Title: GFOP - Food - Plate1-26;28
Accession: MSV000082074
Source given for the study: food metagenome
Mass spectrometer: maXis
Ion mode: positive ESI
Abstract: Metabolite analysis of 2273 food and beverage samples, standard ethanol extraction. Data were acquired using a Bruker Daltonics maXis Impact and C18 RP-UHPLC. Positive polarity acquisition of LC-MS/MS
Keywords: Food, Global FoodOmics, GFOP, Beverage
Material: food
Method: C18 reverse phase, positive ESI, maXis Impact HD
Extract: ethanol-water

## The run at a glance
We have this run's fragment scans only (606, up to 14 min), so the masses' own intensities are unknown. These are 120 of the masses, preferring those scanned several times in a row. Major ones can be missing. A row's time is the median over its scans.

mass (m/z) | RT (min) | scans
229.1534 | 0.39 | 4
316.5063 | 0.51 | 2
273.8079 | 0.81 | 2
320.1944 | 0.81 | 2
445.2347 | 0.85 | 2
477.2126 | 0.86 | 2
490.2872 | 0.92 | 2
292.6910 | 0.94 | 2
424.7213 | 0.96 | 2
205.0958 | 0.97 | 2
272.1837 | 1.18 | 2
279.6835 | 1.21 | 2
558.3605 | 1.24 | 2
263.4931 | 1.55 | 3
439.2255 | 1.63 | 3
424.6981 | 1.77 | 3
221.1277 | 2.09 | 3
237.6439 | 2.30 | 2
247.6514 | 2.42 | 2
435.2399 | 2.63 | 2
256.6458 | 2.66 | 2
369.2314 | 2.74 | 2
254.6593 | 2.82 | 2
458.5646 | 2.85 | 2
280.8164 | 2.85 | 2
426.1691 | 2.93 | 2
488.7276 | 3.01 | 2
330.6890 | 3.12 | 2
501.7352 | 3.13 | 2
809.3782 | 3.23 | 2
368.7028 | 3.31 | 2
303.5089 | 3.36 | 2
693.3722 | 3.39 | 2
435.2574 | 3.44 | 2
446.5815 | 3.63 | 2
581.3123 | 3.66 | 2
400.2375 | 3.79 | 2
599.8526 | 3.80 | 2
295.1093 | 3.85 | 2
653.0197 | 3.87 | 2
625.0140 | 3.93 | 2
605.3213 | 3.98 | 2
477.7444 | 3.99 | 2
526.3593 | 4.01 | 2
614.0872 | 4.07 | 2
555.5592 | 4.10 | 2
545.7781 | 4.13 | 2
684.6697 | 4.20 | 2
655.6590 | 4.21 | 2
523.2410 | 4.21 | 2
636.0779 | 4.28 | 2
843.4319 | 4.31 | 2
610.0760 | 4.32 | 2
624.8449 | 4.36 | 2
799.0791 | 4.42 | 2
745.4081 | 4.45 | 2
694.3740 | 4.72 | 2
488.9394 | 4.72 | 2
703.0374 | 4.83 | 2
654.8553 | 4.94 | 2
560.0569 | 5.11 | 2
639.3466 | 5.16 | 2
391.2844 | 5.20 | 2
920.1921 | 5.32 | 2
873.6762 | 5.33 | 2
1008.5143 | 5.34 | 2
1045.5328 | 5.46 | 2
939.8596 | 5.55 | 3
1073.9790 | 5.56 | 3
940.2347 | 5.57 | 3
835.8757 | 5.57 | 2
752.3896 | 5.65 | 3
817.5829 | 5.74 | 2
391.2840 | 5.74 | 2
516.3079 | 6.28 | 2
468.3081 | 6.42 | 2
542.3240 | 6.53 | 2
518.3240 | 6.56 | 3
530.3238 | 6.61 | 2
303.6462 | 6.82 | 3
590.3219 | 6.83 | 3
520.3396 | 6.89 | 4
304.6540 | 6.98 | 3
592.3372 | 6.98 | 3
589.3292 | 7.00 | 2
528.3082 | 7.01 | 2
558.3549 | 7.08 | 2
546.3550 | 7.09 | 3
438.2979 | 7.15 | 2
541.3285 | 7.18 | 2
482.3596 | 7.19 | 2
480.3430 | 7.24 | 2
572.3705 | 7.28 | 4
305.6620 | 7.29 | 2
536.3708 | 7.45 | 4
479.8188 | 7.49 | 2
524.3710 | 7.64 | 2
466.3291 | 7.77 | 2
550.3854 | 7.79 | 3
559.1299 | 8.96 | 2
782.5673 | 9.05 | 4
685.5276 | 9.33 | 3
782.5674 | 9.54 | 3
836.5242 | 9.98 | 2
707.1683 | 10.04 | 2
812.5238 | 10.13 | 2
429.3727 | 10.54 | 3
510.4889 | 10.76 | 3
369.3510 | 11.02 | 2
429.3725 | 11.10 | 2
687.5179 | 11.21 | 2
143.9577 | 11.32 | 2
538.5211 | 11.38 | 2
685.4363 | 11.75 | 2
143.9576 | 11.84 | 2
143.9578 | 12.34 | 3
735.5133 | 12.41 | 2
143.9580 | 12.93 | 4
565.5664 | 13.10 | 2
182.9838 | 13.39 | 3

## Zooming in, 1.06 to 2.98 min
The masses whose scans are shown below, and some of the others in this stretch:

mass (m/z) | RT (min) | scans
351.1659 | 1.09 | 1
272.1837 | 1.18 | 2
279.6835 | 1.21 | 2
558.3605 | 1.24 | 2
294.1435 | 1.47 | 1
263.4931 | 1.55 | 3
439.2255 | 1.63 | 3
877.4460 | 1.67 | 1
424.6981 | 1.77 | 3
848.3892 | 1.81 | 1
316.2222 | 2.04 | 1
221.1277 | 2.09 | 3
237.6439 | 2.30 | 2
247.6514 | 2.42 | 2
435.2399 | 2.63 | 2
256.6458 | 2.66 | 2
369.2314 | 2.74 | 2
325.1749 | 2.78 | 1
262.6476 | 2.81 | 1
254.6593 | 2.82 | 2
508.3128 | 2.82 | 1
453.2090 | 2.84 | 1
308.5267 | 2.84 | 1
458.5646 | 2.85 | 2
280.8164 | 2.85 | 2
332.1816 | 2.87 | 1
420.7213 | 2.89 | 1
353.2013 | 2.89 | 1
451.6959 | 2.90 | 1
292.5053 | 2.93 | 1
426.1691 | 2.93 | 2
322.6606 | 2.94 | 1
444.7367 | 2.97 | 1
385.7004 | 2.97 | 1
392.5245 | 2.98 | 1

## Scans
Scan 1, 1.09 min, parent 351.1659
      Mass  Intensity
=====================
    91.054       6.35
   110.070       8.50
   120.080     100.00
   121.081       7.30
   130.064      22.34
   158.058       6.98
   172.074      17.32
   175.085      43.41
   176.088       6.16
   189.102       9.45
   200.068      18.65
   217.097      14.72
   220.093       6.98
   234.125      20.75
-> Likely Asn-Phe-Ala, CC(NC(=O)C(Cc1ccccc1)NC(=O)C(N)CC(N)=O)C(=O)O or a close isomer (C16H22N4O5, [M+H]+).
Fragment ions:
- 234.125 C14H18O3+•
- 217.097 C12H13N2O2+ (C4H10N2O3 lost)
- 200.068 C10H8N4O+•
- 189.102 C11H13N2O+ (C5H10N2O4 lost)
- 175.085 C10H11N2O+ (C6H12N2O4 lost)
- 172.074 C9H8N4+•
- 130.064 C9H8N+
- 110.070 C5H8N3+
- 91.054 C7H7+

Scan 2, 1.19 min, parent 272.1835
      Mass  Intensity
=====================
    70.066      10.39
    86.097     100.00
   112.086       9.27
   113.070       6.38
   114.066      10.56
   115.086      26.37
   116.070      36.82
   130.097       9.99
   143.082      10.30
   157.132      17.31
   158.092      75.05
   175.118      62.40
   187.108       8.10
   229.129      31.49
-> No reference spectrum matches. No formula scored well. Low-mass fragments fit 116.070 C5H10NO2+, 86.097 C5H12N+. Possible markers: 86.097 (leucine or isoleucine immonium).

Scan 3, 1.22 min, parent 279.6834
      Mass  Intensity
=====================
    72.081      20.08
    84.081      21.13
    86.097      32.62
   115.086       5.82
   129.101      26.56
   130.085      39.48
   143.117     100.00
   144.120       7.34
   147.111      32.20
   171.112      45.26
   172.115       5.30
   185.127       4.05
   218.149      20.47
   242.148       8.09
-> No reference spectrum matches. No formula scored well.

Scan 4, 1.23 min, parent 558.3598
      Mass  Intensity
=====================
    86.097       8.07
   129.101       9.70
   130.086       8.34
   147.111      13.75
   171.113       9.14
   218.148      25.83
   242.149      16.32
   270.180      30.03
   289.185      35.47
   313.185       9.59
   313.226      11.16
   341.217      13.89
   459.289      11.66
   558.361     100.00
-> C25H48N7O7+; most likely C25H47N7O7 as [M+H]+. No structure assigned. Class: Polypeptides.
Fragment ions:
- 558.361 precursor
- 459.289 C20H39N6O6+ (C5H9NO lost)
- 341.217 C16H29N4O4+
- 313.185 C14H25N4O4+
- 289.185 C12H25N4O4+
- 270.180 C13H24N3O3+
- 242.149 C11H20N3O3+
- 218.148 C9H20N3O3+
- 130.086 C6H12NO2+

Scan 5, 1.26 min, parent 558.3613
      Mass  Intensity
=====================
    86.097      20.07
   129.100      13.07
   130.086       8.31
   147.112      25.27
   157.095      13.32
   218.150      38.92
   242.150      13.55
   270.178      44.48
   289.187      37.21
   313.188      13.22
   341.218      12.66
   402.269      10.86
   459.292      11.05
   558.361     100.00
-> C25H48N7O7+; most likely C25H47N7O7 as [M+H]+. No structure assigned. Class: Polypeptides.
Fragment ions:
- 558.361 precursor
- 402.269 C18H36N5O5+ (C7H12N2O2 lost)
- 313.188 C16H27NO5+•
- 270.178 C11H22N6O2+•
- 242.150 C11H20N3O3+
- 218.150 C9H20N3O3+
- 147.112 C6H15N2O2+
- 130.086 C6H12NO2+

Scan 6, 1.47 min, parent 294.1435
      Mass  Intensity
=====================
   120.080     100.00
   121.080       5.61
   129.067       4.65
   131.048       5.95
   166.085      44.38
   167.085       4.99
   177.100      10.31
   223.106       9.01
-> Likely Ala-Gly-Phe, CC(N)C(=O)NCC(=O)NC(Cc1ccccc1)C(=O)O or a close isomer (C14H19N3O4, [M+H]+). Class: Polypeptides.
Fragment ions:
- 223.106 C11H15N2O3+ (C3H5NO lost)
- 167.085 C13H11+
- 166.085 C9H12NO2+ (C5H8N2O2 lost)
- 131.048 C9H7O+ (C5H13N3O3 lost)

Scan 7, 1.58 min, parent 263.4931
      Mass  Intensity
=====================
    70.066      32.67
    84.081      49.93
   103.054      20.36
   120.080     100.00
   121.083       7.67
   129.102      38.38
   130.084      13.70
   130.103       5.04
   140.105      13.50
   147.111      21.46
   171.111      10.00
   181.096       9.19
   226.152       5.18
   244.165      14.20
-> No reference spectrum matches. No formula scored well.

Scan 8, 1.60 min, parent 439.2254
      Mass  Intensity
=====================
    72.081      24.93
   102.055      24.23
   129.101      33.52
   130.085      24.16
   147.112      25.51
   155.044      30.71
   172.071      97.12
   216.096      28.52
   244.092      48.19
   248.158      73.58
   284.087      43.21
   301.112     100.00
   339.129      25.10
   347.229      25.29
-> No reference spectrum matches. No formula scored well. Low-mass fragments fit 155.044 C6H7N2O3+, 147.112 C6H15N2O2+, 102.055 C4H8NO2+, 72.081 C4H10N+.

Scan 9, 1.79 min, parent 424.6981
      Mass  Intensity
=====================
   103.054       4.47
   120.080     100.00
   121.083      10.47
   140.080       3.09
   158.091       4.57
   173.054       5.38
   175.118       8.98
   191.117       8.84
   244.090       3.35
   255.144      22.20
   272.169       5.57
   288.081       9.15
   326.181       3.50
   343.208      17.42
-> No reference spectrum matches. No formula scored well. Low-mass fragments fit 173.054 C6H9N2O4+.

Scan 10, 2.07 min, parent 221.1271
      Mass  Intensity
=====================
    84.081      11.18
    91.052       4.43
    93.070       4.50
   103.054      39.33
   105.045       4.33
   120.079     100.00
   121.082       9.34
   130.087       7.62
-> C12H17N2O2+; most likely C12H16N2O2 as [M+H]+. No structure assigned. Class: Carboxylic acids and derivatives.
Fragment ions:
- 103.054 C8H7+ (C4H10N2O2 lost)
- 93.070 C7H9+ (C5H8N2O2 lost)
- 84.081 C5H10N+ (C7H7NO2 lost)

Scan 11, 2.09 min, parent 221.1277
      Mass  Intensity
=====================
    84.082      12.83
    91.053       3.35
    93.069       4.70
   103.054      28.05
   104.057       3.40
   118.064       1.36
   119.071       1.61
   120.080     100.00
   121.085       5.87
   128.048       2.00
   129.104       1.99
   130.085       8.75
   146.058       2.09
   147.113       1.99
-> C12H17N2O2+; most likely C12H16N2O2 as [M+H]+. No structure assigned. Class: Carboxylic acids and derivatives.
Fragment ions:
- 130.085 C6H12NO2+ (C6H5N lost)
- 103.054 C8H7+ (C4H10N2O2 lost)
- 93.069 C7H9+ (C5H8N2O2 lost)

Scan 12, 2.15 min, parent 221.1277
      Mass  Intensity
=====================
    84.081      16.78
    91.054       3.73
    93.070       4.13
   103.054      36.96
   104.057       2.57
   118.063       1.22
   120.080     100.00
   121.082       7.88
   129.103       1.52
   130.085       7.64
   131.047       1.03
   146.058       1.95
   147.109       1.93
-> C12H17N2O2+; most likely C12H16N2O2 as [M+H]+. No structure assigned. Class: Carboxylic acids and derivatives.
Fragment ions:
- 130.085 C6H12NO2+ (C6H5N lost)
- 103.054 C8H7+ (C4H10N2O2 lost)
- 93.070 C7H9+ (C5H8N2O2 lost)
- 84.081 C5H10N+ (C7H7NO2 lost)

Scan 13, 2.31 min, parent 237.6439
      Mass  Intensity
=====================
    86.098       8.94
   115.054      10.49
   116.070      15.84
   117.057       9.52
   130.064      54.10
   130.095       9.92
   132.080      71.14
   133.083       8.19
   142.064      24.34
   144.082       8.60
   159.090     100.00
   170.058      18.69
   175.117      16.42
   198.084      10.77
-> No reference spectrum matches. No formula scored well.

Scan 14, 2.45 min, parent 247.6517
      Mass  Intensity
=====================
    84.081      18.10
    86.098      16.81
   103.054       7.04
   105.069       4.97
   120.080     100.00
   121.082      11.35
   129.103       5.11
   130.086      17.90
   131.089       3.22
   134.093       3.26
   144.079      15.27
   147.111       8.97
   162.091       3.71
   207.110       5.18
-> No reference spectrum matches. No formula scored well.

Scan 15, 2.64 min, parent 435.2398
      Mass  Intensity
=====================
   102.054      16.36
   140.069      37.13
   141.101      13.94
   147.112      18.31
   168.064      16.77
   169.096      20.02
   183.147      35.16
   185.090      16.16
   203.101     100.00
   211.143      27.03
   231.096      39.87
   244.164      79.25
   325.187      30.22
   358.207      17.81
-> Likely magnesium adduct ion: MgC15H38N3O8Na+.

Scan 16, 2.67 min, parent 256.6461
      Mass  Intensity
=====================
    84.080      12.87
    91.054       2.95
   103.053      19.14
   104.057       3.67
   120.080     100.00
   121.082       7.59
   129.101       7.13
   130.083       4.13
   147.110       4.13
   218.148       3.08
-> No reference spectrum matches. No formula scored well.

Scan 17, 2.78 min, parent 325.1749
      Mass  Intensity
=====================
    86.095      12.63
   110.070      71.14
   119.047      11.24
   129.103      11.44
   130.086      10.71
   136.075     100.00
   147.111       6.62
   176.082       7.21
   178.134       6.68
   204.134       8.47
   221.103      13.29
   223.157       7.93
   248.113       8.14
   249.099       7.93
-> Best ion formula, uncertain: C16H25N2O5+.
Candidates for C16H24N2O5 [M+H]+, with the chance of each:
- 0.13 CC(C)CC(NC(=O)C(O)C(N)Cc1ccc(O)cc1)C(=O)O
- 0.87 other
Fragment ions:
- 221.103 C12H15NO3+•
- 136.075 C8H10NO+ (C8H15NO4 lost)
- 130.086 C6H12NO2+ (C10H13NO3 lost)
- 86.095 C5H12N+

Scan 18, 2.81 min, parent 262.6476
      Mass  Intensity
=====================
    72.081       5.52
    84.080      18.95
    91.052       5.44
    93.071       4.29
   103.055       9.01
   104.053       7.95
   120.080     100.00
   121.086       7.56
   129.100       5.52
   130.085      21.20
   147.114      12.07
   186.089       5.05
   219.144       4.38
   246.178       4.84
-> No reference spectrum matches. No formula scored well.

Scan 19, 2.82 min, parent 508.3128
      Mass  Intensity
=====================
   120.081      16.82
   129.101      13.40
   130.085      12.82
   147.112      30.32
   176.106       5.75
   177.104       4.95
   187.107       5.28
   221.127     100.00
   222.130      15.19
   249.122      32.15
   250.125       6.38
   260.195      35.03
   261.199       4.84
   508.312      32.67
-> C25H42N5O6+; most likely C25H41N5O6 as [M+H]+. No structure assigned. Class: Polypeptides.
Candidates for C25H41N5O6 [M+H]+, with the chance of each:
- 0.08 CC(C)CC(NC(=O)C(Cc1ccccc1)NC(=O)C(N)C(C)O)C(=O)NC(CCCCN)C(=O)O (in silico)
- 0.05 CCC(C)C(NC(=O)C(Cc1ccccc1)NC(=O)C(N)C(C)O)C(=O)NC(CCCCN)C(=O)O (in silico)
- 0.87 other
Fragment ions:
- 508.312 precursor
- 260.195 C12H26N3O3+
- 249.122 C13H17N2O3+
- 221.127 C12H17N2O2+
- 187.107 C8H15N2O3+
- 176.106 C11H14NO+
- 147.112 C6H15N2O2+
- 130.085 C6H12NO2+

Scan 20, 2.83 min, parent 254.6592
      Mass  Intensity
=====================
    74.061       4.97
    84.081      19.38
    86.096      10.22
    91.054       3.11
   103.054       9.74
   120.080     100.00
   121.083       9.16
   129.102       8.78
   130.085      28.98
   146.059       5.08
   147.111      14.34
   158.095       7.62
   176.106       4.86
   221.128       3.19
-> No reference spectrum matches. No formula scored well.

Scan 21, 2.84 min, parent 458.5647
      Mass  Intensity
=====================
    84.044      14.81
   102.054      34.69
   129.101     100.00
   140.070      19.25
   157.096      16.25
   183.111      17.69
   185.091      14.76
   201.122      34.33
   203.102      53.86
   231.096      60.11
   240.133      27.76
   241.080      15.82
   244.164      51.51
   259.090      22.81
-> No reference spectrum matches. No formula scored well. Low-mass fragments fit 102.054 C4H8NO2+, 84.044 C4H6NO+.

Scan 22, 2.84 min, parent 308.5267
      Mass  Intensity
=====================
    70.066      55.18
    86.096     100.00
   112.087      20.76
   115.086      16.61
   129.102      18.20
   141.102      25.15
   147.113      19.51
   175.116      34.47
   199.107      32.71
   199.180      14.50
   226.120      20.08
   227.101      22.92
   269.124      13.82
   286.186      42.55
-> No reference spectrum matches. No formula scored well. Low-mass fragments fit 86.096 C5H12N+. Possible markers: 86.096 (leucine or isoleucine immonium).

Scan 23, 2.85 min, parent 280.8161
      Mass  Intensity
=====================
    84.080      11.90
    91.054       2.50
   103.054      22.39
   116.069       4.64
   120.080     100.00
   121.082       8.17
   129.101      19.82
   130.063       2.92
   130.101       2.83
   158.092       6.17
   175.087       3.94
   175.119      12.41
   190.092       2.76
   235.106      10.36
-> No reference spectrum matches. No formula scored well.

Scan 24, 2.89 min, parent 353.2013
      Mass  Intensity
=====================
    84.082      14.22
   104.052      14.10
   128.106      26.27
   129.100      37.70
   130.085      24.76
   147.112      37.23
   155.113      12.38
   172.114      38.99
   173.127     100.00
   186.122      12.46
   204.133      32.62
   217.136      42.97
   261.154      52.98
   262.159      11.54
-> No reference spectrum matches. No formula scored well. Low-mass fragments fit 147.112 C6H15N2O2+.

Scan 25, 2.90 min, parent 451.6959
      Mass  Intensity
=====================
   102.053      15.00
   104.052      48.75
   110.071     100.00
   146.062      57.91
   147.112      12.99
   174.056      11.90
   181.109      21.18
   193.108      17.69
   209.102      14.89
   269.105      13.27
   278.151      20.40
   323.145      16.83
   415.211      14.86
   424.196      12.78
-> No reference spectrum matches. No formula scored well. Low-mass fragments fit 147.112 C6H15N2O2+, 110.071 C5H8N3+. Possible markers: 110.071 (histidine immonium).

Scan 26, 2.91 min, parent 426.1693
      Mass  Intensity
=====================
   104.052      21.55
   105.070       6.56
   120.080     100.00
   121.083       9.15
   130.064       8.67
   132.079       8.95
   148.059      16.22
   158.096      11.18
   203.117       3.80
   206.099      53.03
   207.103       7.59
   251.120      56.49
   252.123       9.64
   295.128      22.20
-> Likely Met-Phe-Glu, CSCCC(N)C(=O)NC(Cc1ccccc1)C(=O)NC(CCC(=O)O)C(=O)O or a close isomer (C19H27N3O6S, [M+H]+).
Fragment ions:
- 295.128 C14H19N2O5+ (C5H9NOS lost)
- 251.120 C13H19N2OS+ (C6H9NO5 lost)
- 206.099 C12H16NS+
- 158.096 C11H12N+
- 148.059 C5H10NO4+
- 132.079 C9H10N+
- 130.064 C9H8N+
- 105.070 C8H9+
- 104.052 C4H10NS+

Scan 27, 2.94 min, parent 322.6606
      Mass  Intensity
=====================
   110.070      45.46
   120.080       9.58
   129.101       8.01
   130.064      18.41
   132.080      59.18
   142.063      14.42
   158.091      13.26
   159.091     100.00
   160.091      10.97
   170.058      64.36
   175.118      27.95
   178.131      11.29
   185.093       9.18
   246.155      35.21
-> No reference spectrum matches. No formula scored well. Low-mass fragments fit 110.070 C5H8N3+. Possible markers: 110.070 (histidine immonium).

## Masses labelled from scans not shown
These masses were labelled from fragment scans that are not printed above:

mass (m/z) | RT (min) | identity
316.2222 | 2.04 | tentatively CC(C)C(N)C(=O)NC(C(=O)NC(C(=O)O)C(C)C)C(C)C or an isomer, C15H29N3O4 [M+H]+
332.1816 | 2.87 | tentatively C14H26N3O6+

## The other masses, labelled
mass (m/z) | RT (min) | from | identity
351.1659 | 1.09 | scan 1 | likely Asn-Phe-Ala or an isomer, C16H22N4O5 [M+H]+
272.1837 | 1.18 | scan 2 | unassigned
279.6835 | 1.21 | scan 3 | unassigned
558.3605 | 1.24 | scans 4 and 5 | probably C25H47N7O7 [M+H]+
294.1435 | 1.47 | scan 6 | likely Ala-Gly-Phe or an isomer, C14H19N3O4 [M+H]+
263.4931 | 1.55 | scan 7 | unassigned
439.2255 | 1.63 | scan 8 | unassigned
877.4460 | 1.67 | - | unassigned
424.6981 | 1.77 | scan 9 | unassigned
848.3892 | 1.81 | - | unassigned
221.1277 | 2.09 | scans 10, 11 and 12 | probably C12H16N2O2 [M+H]+
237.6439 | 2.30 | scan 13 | unassigned
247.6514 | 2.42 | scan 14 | unassigned
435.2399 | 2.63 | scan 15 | probably a magnesium adduct ion
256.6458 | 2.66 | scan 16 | unassigned
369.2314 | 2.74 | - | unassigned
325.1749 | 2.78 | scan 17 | tentatively C16H25N2O5+
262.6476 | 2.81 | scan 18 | unassigned
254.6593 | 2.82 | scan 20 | unassigned
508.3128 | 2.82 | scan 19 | probably C25H41N5O6 [M+H]+
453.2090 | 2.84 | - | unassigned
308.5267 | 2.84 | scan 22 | unassigned
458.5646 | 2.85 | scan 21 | unassigned
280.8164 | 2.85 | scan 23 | unassigned
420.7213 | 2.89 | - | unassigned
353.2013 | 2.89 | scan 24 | unassigned
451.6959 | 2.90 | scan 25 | unassigned
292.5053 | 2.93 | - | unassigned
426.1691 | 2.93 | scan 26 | likely Met-Phe-Glu or an isomer, C19H27N3O6S [M+H]+
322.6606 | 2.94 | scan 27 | unassigned
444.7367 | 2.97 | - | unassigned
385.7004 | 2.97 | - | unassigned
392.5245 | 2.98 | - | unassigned